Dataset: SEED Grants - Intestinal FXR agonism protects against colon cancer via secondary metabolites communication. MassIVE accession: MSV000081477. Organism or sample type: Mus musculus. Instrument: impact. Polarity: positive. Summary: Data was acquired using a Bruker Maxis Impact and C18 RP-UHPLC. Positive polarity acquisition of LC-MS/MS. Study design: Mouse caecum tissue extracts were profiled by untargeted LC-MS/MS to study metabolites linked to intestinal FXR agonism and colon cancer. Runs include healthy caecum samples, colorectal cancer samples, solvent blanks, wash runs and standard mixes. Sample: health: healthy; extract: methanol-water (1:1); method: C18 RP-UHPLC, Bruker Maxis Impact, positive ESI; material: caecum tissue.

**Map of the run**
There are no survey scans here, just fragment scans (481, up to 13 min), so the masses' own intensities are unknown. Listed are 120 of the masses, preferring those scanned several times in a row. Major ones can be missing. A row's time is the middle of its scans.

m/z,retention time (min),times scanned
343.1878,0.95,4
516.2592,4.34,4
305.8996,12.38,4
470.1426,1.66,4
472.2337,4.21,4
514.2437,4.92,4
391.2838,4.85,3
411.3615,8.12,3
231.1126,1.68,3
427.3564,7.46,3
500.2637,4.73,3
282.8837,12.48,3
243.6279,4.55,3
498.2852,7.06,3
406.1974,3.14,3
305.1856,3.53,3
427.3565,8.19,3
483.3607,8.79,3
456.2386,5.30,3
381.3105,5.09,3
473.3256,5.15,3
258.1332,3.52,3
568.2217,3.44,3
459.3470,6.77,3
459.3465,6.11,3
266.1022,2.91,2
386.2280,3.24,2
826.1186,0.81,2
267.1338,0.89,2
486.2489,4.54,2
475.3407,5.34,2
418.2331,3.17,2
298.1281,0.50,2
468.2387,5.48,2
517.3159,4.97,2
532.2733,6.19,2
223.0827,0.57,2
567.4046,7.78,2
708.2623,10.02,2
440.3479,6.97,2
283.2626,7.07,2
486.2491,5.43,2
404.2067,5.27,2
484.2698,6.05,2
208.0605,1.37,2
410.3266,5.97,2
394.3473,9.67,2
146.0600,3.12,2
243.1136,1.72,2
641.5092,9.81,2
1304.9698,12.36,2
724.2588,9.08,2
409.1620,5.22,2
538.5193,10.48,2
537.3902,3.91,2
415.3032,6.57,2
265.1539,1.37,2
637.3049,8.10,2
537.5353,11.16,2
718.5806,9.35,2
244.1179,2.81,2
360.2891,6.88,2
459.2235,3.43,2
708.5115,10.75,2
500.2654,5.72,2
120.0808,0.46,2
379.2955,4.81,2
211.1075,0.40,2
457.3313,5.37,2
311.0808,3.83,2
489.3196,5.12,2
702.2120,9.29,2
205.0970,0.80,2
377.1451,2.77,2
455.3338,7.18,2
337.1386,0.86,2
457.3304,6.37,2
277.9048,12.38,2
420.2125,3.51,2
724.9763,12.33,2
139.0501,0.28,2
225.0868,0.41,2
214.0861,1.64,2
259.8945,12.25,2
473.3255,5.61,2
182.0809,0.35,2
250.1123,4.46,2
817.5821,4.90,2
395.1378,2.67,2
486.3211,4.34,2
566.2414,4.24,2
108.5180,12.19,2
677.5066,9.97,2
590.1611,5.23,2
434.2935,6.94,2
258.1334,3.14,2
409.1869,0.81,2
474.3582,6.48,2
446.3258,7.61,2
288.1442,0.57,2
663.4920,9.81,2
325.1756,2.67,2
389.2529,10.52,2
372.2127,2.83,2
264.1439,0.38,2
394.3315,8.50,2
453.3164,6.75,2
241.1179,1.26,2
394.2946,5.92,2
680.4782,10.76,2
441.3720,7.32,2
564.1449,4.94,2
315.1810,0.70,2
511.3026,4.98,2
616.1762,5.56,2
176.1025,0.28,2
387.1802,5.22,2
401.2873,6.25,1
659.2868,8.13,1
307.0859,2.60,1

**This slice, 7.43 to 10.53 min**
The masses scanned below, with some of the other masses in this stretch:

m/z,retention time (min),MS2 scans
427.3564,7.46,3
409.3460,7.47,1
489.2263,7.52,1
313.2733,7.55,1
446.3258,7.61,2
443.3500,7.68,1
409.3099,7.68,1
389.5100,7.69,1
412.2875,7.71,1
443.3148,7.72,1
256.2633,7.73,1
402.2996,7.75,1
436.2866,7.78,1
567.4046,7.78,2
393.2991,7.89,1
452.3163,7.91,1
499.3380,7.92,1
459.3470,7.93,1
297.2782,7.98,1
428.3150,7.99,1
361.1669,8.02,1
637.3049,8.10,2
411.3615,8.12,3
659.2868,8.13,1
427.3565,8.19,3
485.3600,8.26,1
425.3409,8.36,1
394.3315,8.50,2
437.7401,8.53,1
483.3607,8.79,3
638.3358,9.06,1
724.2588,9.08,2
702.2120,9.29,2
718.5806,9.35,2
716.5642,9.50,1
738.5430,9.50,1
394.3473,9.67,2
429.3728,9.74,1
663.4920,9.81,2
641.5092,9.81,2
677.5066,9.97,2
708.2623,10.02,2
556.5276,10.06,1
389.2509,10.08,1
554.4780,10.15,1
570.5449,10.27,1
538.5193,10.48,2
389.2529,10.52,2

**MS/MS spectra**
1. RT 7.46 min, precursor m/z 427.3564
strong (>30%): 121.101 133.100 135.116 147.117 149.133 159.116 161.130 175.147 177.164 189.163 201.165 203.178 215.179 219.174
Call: Composition C29H47O2+; not identified further.
Peak formulas, by exact mass: 219.174: C15H23O+; 215.179: C16H23+; 201.165: C15H21+; 189.163: C14H21+; 177.164: C13H21+; 175.147: C13H19+; 159.116: C12H15+; 149.133: C11H17+; 147.117: C11H15+; 133.100: C10H13+; 121.101: C9H13+

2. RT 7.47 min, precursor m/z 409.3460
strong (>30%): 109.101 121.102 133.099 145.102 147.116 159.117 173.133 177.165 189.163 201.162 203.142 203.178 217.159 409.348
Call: Composition C29H45O+; not identified further. A better scan would help confirm this.

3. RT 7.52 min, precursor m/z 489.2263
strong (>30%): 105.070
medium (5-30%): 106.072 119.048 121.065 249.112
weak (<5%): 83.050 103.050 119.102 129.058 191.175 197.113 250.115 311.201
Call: Tentative composition C30H33O6+. This ion alone may not settle the call.
Peak formulas, by exact mass: 249.112: C14H17O4+; 121.065: C8H9O+; 119.048: C8H7O+; 105.070: C8H9+

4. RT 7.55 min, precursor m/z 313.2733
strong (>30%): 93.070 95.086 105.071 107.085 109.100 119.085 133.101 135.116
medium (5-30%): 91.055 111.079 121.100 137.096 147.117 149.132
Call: Tentative composition C19H37O3+. This ion alone may not settle the call.
Peak formulas, by exact mass: 149.132: C11H17+; 147.117: C11H15+; 137.096: C9H13O+; 133.101: C10H13+; 119.085: C9H11+; 109.100: C8H13+; 107.085: C8H11+; 105.071: C8H9+; 95.086: C7H11+; 93.070: C7H9+

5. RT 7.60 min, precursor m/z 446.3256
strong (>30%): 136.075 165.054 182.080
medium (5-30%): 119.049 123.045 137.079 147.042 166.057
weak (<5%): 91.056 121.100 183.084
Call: Composition C27H44NO4+; not identified further. A better scan would help confirm this.
Peak formulas, by exact mass: 182.080: C9H12NO3+; 165.054: C9H9O3+; 136.075: C8H10NO+; 119.049: C8H7O+

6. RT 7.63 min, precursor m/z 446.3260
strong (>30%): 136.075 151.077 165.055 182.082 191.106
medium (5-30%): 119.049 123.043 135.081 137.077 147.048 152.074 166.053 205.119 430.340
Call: Composition C27H44NO4+; not identified further. Class: Carboxylic acids and derivatives.
Peak formulas, by exact mass: 191.106: C12H15O2+; 182.082: C9H12NO3+; 165.055: C9H9O3+; 136.075: C8H10NO+; 135.081: C9H11O+; 119.049: C8H7O+

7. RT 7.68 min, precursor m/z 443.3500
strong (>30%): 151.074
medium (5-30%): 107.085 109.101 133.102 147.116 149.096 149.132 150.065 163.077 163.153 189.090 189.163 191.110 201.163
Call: Tentative composition C29H47O3+. A better scan would help confirm this.

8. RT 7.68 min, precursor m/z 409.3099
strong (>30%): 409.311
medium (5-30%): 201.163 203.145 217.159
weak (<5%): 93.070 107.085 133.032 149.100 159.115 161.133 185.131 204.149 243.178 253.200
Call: Tentative composition C28H41O2+.

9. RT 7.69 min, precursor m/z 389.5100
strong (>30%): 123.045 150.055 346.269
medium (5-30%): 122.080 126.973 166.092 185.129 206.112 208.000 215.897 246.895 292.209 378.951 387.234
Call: Low-mass fragments fit 123.045 C7H7O2+. Formula: undetermined. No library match.

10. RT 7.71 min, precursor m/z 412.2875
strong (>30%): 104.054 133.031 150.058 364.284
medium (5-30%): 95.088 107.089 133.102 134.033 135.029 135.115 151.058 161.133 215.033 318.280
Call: Likely the lipid FA 18:2 amide of methionine (C23H41NO3S, [M+H]+). A better scan would help confirm this.
Peak formulas, by exact mass: 364.284: C22H38NO3+ loss of CH4S; 161.133: C12H17+; 151.058: C9H11S+; 150.058: C5H12NO2S+; 133.102: C10H13+; 133.031: C5H9O2S+; 104.054: C4H10NS+

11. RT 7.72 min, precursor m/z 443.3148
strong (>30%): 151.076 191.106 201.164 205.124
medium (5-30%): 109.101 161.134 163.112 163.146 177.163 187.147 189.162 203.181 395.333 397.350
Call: Likely formula C28H42O4 ([M+H]+, ion C28H43O4+).
Chance of each structure for C28H42O4 [M+H]+: CC(=CCCC(C)=CCCC1(C)CCc2c(C)c(O)cc(C)c2O1)CCC=C(CO)CO (23%); CC(=CCCC(C)=CCCC1(C)CCc2cc(O)c(C)c(C)c2O1)CCC=C(CO)CO (22%); CC(C)=CC(O)C(O)C(C)=CCCC(C)=CCCC1(C)CCc2cc(O)c(C)c(C)c2O1 (6%); something else (49%)
Peak formulas, by exact mass: 201.164: C15H21+; 191.106: C12H15O2+; 177.163: C13H21+; 163.112: C11H15O+; 151.076: C9H11O2+; 109.101: C8H13+

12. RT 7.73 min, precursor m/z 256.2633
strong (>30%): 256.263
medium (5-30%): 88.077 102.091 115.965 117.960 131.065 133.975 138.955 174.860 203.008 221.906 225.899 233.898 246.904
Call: Tentative composition C16H34NO+.

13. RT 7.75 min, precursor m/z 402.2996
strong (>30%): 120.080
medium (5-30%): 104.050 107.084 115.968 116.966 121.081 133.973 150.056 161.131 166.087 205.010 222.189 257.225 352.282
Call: Likely the lipid FA 16:1 amide of phenylalanine (C25H39NO3, [M+H]+).
Peak formulas, by exact mass: 257.225: C19H29+; 166.087: C9H12NO2+; 120.080: C8H10N+; 104.050: C7H6N+

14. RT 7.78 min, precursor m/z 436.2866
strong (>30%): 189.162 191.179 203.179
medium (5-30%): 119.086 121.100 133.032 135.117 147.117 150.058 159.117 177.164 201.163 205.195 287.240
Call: Tentative composition C25H42NO3S+. A better scan would help confirm this.
Peak formulas, by exact mass: 287.240: C17H35OS+; 205.195: C15H25+; 203.179: C15H23+; 201.163: C15H21+; 191.179: C14H23+; 177.164: C13H21+; 159.117: C12H15+; 150.058: C5H12NO2S+; 147.117: C11H15+; 135.117: C10H15+; 133.032: C5H9O2S+; 121.100: C9H13+; 119.086: C9H11+

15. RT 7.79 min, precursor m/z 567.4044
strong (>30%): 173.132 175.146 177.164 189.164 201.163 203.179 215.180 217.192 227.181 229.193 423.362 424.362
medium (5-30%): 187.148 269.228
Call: Tentative composition C36H55O5+. A better scan would help confirm this.

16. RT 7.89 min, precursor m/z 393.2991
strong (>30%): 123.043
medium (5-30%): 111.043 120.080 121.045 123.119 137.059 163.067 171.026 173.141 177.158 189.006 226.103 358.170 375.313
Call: Likely formula C24H40O4 ([M+H]+, ion C24H41O4+).
Peak formulas, by exact mass: 137.059: C8H9O2+; 123.043: C7H7O2+; 111.043: C6H7O2+

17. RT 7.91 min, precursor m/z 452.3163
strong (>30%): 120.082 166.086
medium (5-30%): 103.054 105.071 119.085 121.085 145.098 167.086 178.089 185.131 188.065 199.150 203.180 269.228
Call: Likely the lipid FA 20:4 amide of phenylalanine (C29H41NO3, [M+H]+). A better scan would help confirm this.
Peak formulas, by exact mass: 203.180: C15H23+; 167.086: C13H11+; 166.086: C9H12NO2+; 120.082: C8H10N+; 119.085: C9H11+; 103.054: C8H7+

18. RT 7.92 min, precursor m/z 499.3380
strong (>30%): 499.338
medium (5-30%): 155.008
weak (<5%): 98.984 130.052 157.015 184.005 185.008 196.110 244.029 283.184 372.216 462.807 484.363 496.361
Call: Tentative composition C24H52O8P+. A better scan would help confirm this.

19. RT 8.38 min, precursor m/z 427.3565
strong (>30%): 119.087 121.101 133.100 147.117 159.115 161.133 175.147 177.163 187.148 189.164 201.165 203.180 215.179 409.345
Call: Composition C29H47O2+; not identified further.
Peak formulas, by exact mass: 215.179: C16H23+; 203.180: C15H23+; 201.165: C15H21+; 189.164: C14H21+; 187.148: C14H19+; 177.163: C13H21+; 175.147: C13H19+; 161.133: C12H17+; 147.117: C11H15+; 133.100: C10H13+; 121.101: C9H13+

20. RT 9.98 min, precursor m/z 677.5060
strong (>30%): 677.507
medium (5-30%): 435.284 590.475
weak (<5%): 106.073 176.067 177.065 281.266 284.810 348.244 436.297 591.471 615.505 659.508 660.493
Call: Likely formula C37H70N2O7 ([M+Na]+, ion C37H70N2NaO7+).
Chance of each structure for C37H70N2O7 [M+Na]+: CC(C)CCCCCCCCCCCC(=O)OC(CCCCCCCCCCCC(C)C)CC(=O)NCC(=O)NC(CO)C(=O)O (48%); NAGlySer 15:0/17:0, CCCCCCCCCCCCCCC(=O)OC(CCCCCCCC)CCCCCCCC(=O)NCC(=O)NC(CO)C(=O)O (7%); CCCC(C)CCCCCCCCCC(CC(=O)NCC(=O)NC(CO)C(=O)O)OC(=O)CCCCCCCCCCCC(C)C (5%); something else (40%)
Peak formulas, by exact mass: 677.507: C37H70N2NaO7+ precursor; 615.505: C36H68N2NaO4+ loss of CH2O3; 590.475: C34H65NNaO5+ loss of C3H5NO2; 435.284: C22H40N2NaO5+

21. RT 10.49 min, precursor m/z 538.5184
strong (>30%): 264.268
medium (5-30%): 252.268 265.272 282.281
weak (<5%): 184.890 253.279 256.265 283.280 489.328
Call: [M+H]+ of Cer 18:1;O2/16:0, C34H67NO3 (rule-based lipid annotation).
Peak formulas, by exact mass: 264.268: C18H34N+; 252.268: C17H34N+

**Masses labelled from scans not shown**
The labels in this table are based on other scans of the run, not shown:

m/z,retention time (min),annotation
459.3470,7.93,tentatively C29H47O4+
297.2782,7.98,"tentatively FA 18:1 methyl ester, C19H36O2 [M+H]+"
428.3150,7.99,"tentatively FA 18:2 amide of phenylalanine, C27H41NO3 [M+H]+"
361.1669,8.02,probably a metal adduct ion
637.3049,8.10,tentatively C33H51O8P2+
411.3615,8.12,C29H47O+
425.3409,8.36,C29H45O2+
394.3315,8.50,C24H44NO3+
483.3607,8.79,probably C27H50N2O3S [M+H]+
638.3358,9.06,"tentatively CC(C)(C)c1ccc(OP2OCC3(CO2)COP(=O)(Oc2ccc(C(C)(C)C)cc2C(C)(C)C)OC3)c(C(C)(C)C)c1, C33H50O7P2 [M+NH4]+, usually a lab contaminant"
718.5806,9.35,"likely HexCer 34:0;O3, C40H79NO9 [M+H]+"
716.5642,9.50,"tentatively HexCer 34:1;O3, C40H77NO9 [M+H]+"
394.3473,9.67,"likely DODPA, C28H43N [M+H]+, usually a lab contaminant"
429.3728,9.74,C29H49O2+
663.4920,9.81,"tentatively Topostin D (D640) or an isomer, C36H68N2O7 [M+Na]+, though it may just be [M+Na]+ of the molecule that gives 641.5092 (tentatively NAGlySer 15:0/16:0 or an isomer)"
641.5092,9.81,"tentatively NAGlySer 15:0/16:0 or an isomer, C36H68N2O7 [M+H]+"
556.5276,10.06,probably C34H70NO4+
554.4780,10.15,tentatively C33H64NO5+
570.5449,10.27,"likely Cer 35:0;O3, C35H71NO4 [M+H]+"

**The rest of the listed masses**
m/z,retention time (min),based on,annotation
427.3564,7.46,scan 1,C29H47O2+
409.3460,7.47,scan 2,probably C29H45O+
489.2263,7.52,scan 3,tentatively C30H33O6+
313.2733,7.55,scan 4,tentatively C19H37O3+
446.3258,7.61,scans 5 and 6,probably C27H44NO4+
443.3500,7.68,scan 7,tentatively C29H47O3+
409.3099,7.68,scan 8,tentatively C28H41O2+
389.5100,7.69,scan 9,no label
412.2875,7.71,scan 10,"likely FA 18:2 amide of methionine, C23H41NO3S [M+H]+"
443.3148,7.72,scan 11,probably C28H42O4 [M+H]+
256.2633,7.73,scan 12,tentatively C16H34NO+
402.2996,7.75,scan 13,"likely FA 16:1 amide of phenylalanine, C25H39NO3 [M+H]+"
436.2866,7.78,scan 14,tentatively C25H42NO3S+
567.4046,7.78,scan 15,tentatively C36H55O5+
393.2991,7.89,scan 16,probably C24H40O4 [M+H]+
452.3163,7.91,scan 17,"likely FA 20:4 amide of phenylalanine, C29H41NO3 [M+H]+"
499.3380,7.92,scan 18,tentatively C24H52O8P+
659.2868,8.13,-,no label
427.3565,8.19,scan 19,C29H47O2+
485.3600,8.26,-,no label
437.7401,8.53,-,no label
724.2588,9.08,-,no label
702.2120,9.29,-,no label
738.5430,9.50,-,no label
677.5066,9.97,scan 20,probably C37H70N2O7 [M+Na]+
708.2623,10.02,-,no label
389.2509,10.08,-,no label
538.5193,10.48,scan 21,"Cer 18:1;O2/16:0, C34H67NO3 [M+H]+"
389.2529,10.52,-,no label